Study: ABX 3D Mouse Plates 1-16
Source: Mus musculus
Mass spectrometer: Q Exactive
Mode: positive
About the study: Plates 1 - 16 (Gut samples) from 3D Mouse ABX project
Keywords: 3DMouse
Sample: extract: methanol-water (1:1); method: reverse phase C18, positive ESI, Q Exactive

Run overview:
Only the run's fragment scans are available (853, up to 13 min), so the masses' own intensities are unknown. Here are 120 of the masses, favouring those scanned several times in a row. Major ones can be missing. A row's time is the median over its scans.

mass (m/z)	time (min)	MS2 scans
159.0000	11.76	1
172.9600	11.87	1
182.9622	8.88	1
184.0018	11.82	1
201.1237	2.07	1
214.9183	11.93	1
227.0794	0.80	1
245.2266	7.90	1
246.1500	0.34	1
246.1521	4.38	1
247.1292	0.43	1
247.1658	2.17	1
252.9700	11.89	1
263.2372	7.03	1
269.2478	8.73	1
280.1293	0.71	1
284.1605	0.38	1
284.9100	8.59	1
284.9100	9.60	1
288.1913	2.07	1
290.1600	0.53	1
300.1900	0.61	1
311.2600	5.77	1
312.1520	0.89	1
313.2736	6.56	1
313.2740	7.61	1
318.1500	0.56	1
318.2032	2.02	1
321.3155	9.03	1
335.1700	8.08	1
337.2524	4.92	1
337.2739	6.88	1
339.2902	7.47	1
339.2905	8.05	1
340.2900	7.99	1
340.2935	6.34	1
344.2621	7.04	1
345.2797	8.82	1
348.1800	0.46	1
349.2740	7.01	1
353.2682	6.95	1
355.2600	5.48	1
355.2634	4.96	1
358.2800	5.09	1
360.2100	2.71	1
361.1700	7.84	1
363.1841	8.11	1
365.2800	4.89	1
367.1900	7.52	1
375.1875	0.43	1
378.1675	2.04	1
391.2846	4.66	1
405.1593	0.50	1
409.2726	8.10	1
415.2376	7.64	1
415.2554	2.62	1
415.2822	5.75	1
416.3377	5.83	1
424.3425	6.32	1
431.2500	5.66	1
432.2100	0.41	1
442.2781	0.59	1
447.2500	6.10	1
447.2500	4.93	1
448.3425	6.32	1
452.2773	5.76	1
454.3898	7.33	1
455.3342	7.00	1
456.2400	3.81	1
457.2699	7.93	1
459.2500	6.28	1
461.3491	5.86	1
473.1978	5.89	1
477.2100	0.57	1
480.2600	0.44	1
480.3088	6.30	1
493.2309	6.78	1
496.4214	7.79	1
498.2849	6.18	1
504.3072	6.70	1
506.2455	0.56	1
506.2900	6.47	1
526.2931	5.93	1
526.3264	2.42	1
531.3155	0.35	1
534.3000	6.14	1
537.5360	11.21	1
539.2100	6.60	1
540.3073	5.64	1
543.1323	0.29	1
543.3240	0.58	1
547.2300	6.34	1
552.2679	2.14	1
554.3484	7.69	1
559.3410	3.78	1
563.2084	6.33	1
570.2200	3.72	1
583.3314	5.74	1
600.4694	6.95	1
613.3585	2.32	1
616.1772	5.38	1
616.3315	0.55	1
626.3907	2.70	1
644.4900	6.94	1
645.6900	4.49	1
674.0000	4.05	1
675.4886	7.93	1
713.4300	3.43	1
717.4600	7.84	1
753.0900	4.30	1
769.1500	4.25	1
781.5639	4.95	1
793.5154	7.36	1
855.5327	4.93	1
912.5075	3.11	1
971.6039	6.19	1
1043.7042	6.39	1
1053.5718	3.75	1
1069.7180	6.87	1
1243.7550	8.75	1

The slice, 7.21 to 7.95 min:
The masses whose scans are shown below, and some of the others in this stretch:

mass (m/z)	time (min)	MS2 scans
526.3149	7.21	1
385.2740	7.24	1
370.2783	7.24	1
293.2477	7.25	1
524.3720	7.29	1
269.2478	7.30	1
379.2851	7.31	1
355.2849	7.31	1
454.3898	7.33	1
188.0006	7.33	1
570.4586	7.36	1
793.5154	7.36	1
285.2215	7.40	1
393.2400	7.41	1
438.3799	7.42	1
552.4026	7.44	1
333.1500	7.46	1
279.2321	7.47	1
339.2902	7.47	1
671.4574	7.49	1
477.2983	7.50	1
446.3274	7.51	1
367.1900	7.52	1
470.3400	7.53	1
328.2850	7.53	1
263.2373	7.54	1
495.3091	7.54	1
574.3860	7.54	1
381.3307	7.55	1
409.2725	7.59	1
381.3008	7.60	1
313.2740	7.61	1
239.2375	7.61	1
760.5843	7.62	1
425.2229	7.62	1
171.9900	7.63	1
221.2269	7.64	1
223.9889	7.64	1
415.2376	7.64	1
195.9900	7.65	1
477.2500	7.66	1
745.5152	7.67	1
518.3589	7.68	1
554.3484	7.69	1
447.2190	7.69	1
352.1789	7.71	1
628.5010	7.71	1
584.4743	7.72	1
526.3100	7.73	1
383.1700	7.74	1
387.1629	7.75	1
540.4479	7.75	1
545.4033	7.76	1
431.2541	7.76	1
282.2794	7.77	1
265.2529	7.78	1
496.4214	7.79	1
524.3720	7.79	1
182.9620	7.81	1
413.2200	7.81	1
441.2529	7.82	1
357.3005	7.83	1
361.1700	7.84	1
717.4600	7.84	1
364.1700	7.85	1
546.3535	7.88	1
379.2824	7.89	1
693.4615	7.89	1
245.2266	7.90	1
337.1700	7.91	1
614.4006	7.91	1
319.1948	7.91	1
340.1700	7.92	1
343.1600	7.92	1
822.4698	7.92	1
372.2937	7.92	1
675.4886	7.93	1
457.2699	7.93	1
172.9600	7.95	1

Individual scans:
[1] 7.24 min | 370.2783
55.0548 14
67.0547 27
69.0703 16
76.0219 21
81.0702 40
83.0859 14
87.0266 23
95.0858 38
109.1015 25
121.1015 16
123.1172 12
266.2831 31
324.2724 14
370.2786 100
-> Best ion formula, uncertain: C21H40NO2S+. (p = 0.66).
Chance of each structure for C21H39NO2S [M+H]+: CCCCCCCCC=CCCCCCCCC1NC(C(=O)O)CS1 (in silico): 0.16; other: 0.84
Peaks: 370.2786 C21H40NO2S+ precursor; 324.2724 C20H38NS+ loss of CH2O2; 123.1172 C9H15+; 121.1015 C9H13+; 109.1015 C8H13+; 95.0858 C7H11+; 87.0266 C4H7S+; 83.0859 C6H11+; 81.0702 C6H9+; 76.0219 C2H6NS+; 69.0703 C5H9+; 67.0547 C5H7+; 55.0548 C4H7+

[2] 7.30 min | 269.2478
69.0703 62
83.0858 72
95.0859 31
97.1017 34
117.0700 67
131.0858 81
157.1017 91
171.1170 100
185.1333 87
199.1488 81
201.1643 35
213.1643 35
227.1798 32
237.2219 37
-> Composition C17H33O2+; not identified further.

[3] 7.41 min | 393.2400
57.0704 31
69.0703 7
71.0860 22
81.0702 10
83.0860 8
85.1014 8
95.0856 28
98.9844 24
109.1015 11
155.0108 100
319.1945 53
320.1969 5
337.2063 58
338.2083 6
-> Best ion formula, uncertain: C19H38O6P+. (p = 0.54).
Chance of each structure for C19H37O6P [M+H]+: CPA(16:0/0:0), CCCCCCCCCCCCCCCC(=O)OCC1COP(=O)(O)O1: 0.39; other: 0.61
Peaks: 155.0108 C3H8O5P+; 109.1015 C8H13+; 98.9844 H4O4P+; 95.0856 C7H11+; 85.1014 C6H13+; 83.0860 C6H11+; 81.0702 C6H9+; 71.0860 C5H11+; 69.0703 C5H9+; 57.0704 C4H9+

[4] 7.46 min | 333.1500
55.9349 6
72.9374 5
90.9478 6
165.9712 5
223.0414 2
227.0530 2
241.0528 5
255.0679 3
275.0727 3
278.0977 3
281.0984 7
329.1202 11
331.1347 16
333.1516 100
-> Reads as iron adduct ion (FeC16H27N3O+). (p = 0.70)

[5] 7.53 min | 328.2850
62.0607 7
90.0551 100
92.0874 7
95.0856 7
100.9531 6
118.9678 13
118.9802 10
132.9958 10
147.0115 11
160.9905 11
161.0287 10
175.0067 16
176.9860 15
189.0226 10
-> Likely formula C19H37NO3 ([M+H]+, ion C19H38NO3+). (p = 0.80). Class: Carboxylic acids and derivatives.
Chance of each structure for C19H37NO3 [M+H]+: Ala-C16:0, CCCCCCCCCCCCCCCC(=O)NC(C)C(=O)O: 0.44; 2-[hexadecanoyl(methyl)amino]acetic acid, CCCCCCCCCCCCCCCC(=O)N(C)CC(=O)O: 0.11; other: 0.45
Peaks: 95.0856 C7H11+; 90.0551 C3H8NO2+; 62.0607 C2H8NO+

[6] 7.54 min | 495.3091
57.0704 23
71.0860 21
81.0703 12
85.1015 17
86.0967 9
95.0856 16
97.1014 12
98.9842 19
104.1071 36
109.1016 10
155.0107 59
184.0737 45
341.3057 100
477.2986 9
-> By mass alone: 109.1016 C8H13+, 104.1071 C5H14NO+, 97.1014 C7H13+, 95.0856 C7H11+, 86.0967 C5H12N+, 85.1015 C6H13+, 81.0703 C6H9+, 71.0860 C5H11+, 57.0704 C4H9+. No confident formula. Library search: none.

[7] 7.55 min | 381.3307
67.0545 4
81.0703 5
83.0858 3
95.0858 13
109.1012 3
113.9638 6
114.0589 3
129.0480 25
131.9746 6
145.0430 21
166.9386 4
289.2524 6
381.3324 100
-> By mass alone: 109.1012 C8H13+, 95.0858 C7H11+, 83.0858 C6H11+, 81.0703 C6H9+, 67.0545 C5H7+. No confident formula. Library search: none.

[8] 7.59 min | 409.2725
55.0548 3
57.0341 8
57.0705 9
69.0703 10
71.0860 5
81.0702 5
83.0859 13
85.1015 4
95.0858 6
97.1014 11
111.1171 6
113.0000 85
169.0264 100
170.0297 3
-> Likely formula C20H41O6P ([M+H]+, ion C20H42O6P+). (p = 0.90).
Chance of each structure for C20H41O6P [M+H]+: CCCCCCCCCCCCCCCC1OCC(COP(=O)(O)OC)O1 (in silico): 0.19; other: 0.81
Peaks: 169.0264 C4H10O5P+; 113.0000 CH6O4P+; 111.1171 C8H15+; 97.1014 C7H13+; 95.0858 C7H11+; 85.1015 C6H13+; 83.0859 C6H11+; 81.0702 C6H9+; 71.0860 C5H11+; 69.0703 C5H9+; 57.0705 C4H9+; 57.0341 C3H5O+

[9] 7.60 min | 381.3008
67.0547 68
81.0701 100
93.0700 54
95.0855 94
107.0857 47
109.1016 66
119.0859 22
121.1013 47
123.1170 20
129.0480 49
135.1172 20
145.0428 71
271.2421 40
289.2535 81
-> Likely formula C23H40O4 ([M+H]+, ion C23H41O4+). (p = 0.81).
Peaks: 289.2535 C20H33O+ loss of C3H8O3; 271.2421 C20H31+; 135.1172 C10H15+; 123.1170 C9H15+; 121.1013 C9H13+; 119.0859 C9H11+; 109.1016 C8H13+; 107.0857 C8H11+; 95.0855 C7H11+; 93.0700 C7H9+; 81.0701 C6H9+; 67.0547 C5H7+

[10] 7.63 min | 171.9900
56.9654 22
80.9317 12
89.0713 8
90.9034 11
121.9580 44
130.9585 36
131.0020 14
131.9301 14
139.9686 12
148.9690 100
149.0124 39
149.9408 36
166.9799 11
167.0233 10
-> Reads as inorganic or metal-containing ion. (p = 0.80)

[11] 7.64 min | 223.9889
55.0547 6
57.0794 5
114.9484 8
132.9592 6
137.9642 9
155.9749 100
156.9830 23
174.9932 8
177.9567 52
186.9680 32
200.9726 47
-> Reads as inorganic or metal-containing ion. (p = 0.80)

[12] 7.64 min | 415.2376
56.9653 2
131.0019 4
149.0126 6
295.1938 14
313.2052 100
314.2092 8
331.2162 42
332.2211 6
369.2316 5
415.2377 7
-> Tentative formulas, best first: C19H35N4O4S+ 0.44. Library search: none.

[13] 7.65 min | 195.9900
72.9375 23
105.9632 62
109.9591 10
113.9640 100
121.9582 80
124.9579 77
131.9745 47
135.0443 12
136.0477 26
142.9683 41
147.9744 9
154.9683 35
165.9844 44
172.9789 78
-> Reads as inorganic or metal-containing ion. (p = 0.80)

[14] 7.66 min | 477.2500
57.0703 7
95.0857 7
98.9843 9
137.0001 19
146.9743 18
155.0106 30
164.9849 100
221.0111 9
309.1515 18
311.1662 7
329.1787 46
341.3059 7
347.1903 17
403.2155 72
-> By mass alone: 95.0857 C7H11+, 57.0703 C4H9+. No confident formula. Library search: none.

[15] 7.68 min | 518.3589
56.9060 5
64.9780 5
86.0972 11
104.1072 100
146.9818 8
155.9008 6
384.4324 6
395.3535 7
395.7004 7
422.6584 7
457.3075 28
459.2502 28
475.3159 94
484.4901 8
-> Likely formula C25H54NO6P ([M+Na]+, ion C25H54NNaO6P+). (p = 0.82). Class: Glycerophospholipids.
Peaks: 475.3159 C23H49NaO6P+ loss of C2H5N; 457.3075 C23H47NaO5P+ loss of C2H7NO; 146.9818 C2H5NaO4P+; 104.1072 C5H14NO+; 86.0972 C5H12N+

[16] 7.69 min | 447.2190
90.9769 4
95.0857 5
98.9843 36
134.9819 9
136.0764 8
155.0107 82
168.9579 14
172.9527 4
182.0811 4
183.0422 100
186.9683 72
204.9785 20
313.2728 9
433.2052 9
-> By mass alone: 136.0764 C8H10NO+, 95.0857 C7H11+. No confident formula. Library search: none.

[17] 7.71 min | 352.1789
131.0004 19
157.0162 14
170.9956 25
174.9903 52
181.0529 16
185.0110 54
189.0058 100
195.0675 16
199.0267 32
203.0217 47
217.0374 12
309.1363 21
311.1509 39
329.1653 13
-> Reads as metal adduct ion. (p = 0.76)

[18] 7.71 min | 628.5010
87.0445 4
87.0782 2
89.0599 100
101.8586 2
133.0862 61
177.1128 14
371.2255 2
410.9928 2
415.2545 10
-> [M+NH4]+ of C32H66O10; a weak lead is CCCCCCCCCCCCCCOCCOCCOCCOCCOCCOCCOCCOCCOCCO or something close to it. (p = 0.66). Class: Organooxygen compounds.
Peaks: 415.2545 C18H39O10+; 177.1128 C8H17O4+; 133.0862 C6H13O3+; 89.0599 C4H9O2+

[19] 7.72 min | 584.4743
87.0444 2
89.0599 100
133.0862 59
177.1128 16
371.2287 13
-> [M+NH4]+ of C30H62O9; a weak lead is CCCCCCCCCCCCCCOCCOCCOCCOCCOCCOCCOCCOCCO or something close to it. (p = 0.60). Class: Organooxygen compounds.
Peaks: 371.2287 C16H35O9+; 177.1128 C8H17O4+; 133.0862 C6H13O3+; 89.0599 C4H9O2+

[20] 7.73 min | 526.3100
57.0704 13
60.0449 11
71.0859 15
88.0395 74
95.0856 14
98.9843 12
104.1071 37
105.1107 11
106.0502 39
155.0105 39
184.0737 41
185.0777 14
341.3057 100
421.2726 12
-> By mass alone: 106.0502 C3H8NO3+, 104.1071 C5H14NO+, 95.0856 C7H11+, 88.0395 C3H6NO2+, 71.0859 C5H11+, 60.0449 C2H6NO+, 57.0704 C4H9+. No confident formula. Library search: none.

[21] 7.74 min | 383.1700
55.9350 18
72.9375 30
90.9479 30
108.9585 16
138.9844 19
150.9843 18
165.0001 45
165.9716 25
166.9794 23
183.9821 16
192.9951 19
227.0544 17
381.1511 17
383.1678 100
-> Reads as iron adduct ion (FeC13H33N3O6+). This scan alone may not settle the call. (p = 0.72)

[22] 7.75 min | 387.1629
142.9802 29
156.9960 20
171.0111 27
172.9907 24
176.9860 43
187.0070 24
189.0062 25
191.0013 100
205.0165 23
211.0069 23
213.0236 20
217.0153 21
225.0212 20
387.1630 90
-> Reads as calcium adduct ion (CaC16H31N2O4S+). (p = 0.79)

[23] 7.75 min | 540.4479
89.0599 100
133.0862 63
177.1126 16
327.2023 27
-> [M+NH4]+ of C28H58O8; a weak lead is CCCCCCCCCCCCCCOCCOCCOCCOCCOCCOCCOCCO or something close to it. (p = 0.61). Class: Organooxygen compounds.
Peaks: 327.2023 C14H31O8+

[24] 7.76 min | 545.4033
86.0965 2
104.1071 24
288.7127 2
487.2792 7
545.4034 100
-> Elutes with scan 23, and the two masses fit one molecule, C28H58O8, as [M+NH4]+ there and [M+Na]+ here. So this ion is probably C28H58NaO8+.

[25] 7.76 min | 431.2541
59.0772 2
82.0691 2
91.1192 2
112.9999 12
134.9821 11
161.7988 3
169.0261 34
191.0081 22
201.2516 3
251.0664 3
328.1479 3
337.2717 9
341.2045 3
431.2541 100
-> Best ion formula, uncertain: C20H41NaO6P+. (p = 0.54).
Chance of each structure for C20H41O6P [M+Na]+: CCCCCCCCCCCCCCCC1OCC(COP(=O)(O)OC)O1 (in silico): 0.13; other: 0.87
Peaks: 431.2541 C20H41NaO6P+ precursor; 337.2717 C19H38NaO3+ loss of CH3O3P; 251.0664 C7H17NaO6P+ loss of C13H24; 191.0081 C4H9NaO5P+; 134.9821 CH5NaO4P+

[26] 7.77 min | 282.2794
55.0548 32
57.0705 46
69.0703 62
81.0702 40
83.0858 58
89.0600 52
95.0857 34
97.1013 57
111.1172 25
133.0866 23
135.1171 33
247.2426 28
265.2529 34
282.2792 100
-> Composition C18H36NO+; not identified further. (p = 1.00). Class: Fatty Acyls.
Peaks: 282.2792 C18H36NO+ precursor; 265.2529 C18H33O+ loss of NH3; 247.2426 C18H31+ loss of H2O + NH3; 135.1171 C10H15+; 111.1172 C8H15+ loss of C10H21NO; 97.1013 C7H13+ loss of C11H23NO; 95.0857 C7H11+ loss of C11H25NO; 83.0858 C6H11+ loss of C12H25NO; 81.0702 C6H9+; 69.0703 C5H9+; 57.0705 C4H9+; 55.0548 C4H7+

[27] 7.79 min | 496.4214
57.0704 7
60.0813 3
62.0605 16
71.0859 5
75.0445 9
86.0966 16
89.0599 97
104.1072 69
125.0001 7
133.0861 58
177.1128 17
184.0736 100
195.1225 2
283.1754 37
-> By mass alone: 133.0861 C6H13O3+, 104.1072 C5H14NO+, 89.0599 C4H9O2+, 86.0966 C5H12N+, 75.0445 C3H7O2+, 62.0605 C2H8NO+, 57.0704 C4H9+. No confident formula. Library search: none.

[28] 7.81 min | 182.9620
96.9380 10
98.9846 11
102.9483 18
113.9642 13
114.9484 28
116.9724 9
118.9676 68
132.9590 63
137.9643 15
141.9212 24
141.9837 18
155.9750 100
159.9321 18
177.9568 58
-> Reads as inorganic or metal-containing ion. (p = 0.80)

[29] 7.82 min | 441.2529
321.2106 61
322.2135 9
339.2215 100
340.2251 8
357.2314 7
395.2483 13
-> Precursor loses CH2O2 to 395.2483. Tentative formulas, best first: C20H43O6P2+ 0.38; C21H37N4O4S+ 0.11. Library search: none.

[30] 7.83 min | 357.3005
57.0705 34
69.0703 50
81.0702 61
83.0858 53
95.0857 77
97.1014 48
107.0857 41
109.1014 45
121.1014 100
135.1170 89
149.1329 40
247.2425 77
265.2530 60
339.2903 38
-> Tentatively the lipid MG 18:1 (C21H40O4, [M+H]+). (p = 0.51).
Peaks: 339.2903 C21H39O3+ loss of H2O; 265.2530 C18H33O+ loss of C3H8O3; 247.2425 C18H31+; 149.1329 C11H17+; 135.1170 C10H15+; 121.1014 C9H13+; 109.1014 C8H13+; 107.0857 C8H11+; 97.1014 C7H13+; 95.0857 C7H11+; 83.0858 C6H11+; 81.0702 C6H9+; 69.0703 C5H9+; 57.0705 C4H9+

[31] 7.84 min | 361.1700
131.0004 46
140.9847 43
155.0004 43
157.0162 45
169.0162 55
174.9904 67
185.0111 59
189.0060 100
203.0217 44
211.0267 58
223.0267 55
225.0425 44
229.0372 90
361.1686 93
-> Reads as nickel adduct ion (NiC17H35O2S+). (p = 0.69)

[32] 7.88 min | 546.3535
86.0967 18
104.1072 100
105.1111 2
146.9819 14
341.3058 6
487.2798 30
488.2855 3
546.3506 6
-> Likely formula C26H54NO7P ([M+Na]+, ion C26H54NNaO7P+). (p = 0.98). Class: Glycerophospholipids.
Peaks: 546.3506 C26H54NNaO7P+ precursor; 487.2798 C23H45NaO7P+ loss of C3H9N; 341.3058 C21H41O3+; 146.9819 C2H5NaO4P+; 104.1072 C5H14NO+; 86.0967 C5H12N+

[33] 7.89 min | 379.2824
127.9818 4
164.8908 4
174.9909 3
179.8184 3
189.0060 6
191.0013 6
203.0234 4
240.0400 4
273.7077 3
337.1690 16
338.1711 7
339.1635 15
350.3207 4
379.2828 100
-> Appears at about the same time as scan 30, and together they fit one molecule, C21H40O4, as [M+H]+ there and [M+Na]+ here. The ion is then C21H40NaO4+.

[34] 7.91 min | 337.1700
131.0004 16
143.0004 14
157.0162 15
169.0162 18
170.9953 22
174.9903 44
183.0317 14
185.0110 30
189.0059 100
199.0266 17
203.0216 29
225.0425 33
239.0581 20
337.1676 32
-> Reads as nickel adduct ion (NiC15H35O2S+). (p = 0.66)

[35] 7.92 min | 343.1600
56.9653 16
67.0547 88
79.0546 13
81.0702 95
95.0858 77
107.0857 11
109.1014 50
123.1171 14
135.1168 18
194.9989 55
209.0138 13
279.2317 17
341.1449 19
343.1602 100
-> Tentative formulas, best first: C13H27O10+ 0.64. Top candidate: [M+H]+ of C13H26O10. Assuming C13H27O10+: assigned product ions: 135.1168 C10H15+, 123.1171 C9H15+, 109.1014 C8H13+, 107.0857 C8H11+, 95.0858 C7H11+, 81.0702 C6H9+, 79.0546 C6H7+, 67.0547 C5H7+. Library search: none.

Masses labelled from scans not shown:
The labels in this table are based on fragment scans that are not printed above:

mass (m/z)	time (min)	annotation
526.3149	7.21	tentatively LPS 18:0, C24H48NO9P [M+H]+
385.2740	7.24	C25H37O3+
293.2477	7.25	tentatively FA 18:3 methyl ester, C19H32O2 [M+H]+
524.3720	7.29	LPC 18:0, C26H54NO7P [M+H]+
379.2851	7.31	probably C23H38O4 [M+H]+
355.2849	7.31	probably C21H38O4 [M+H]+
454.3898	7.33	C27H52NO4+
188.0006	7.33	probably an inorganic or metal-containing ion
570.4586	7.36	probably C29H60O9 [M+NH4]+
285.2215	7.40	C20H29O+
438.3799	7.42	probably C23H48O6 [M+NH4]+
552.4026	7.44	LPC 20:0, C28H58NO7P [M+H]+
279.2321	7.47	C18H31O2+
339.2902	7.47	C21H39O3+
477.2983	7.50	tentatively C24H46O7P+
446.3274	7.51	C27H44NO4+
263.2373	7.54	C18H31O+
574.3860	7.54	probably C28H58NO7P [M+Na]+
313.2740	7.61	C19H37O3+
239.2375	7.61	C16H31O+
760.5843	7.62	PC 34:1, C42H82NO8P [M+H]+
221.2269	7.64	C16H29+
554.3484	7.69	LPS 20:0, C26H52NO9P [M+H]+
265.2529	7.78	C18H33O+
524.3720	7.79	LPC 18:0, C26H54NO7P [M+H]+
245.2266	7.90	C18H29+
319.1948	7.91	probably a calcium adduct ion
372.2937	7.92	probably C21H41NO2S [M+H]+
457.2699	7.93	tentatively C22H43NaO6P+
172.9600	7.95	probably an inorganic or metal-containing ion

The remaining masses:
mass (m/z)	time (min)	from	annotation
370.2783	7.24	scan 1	tentatively C21H40NO2S+
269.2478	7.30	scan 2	probably C17H33O2+
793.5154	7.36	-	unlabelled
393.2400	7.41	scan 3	tentatively C19H38O6P+
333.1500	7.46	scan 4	probably an iron adduct ion
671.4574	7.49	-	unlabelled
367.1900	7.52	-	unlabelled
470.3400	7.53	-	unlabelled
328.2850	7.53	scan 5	probably C19H37NO3 [M+H]+
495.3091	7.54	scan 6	unlabelled
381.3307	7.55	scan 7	unlabelled
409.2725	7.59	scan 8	probably C20H41O6P [M+H]+
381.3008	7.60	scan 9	probably C23H40O4 [M+H]+
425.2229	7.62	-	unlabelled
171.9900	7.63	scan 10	probably an inorganic or metal-containing ion
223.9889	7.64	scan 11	probably an inorganic or metal-containing ion
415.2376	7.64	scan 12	unlabelled
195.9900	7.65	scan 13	probably an inorganic or metal-containing ion
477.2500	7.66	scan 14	unlabelled
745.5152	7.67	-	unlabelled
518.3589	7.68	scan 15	probably C25H54NO6P [M+Na]+
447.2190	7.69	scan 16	unlabelled
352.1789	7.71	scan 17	probably a metal adduct ion
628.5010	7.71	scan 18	tentatively CCCCCCCCCCCCCCOCCOCCOCCOCCOCCOCCOCCOCCOCCO or an isomer, C32H66O10 [M+NH4]+, usually a lab contaminant
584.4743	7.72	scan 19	tentatively CCCCCCCCCCCCCCOCCOCCOCCOCCOCCOCCOCCOCCO or an isomer, C30H62O9 [M+NH4]+, usually a lab contaminant
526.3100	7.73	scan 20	unlabelled
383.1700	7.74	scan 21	probably an iron adduct ion
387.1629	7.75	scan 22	probably a calcium adduct ion
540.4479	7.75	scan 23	tentatively CCCCCCCCCCCCCCOCCOCCOCCOCCOCCOCCOCCO or an isomer, C28H58O8 [M+NH4]+, usually a lab contaminant
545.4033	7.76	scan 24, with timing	probably [M+Na]+ of the molecule that gives 540.4479 (tentatively CCCCCCCCCCCCCCOCCOCCOCCOCCOCCOCCOCCO or an isomer), usually a lab contaminant
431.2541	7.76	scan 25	tentatively C20H41NaO6P+
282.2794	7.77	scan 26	C18H36NO+
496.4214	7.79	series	likely a PEG-type polymer or detergent, one of a series 44.026 Da apart in neutral mass
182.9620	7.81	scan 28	probably an inorganic or metal-containing ion
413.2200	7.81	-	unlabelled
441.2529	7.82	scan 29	unlabelled
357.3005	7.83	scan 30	tentatively MG 18:1, C21H40O4 [M+H]+
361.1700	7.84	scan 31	probably a nickel adduct ion
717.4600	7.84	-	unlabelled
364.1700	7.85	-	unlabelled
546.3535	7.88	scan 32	probably C26H54NO7P [M+Na]+
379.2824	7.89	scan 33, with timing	probably [M+Na]+ of the molecule that gives 357.3005 (tentatively MG 18:1)
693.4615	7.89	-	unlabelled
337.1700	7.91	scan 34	probably a nickel adduct ion
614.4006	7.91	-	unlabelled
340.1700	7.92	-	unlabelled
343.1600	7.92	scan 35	unlabelled
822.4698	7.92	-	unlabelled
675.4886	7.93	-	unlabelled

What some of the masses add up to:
- At 7.75 min, 2 masses probably come from one molecule, tentatively CCCCCCCCCCCCCCOCCOCCOCCOCCOCCOCCOCCO or an isomer (C28H58O8), usually a lab contaminant: 540.4479 [M+NH4]+ and 545.4033 [M+Na]+.
- At 7.83 min, 2 masses probably come from one molecule, tentatively MG 18:1 (C21H40O4): 357.3005 [M+H]+ and 379.2824 [M+Na]+.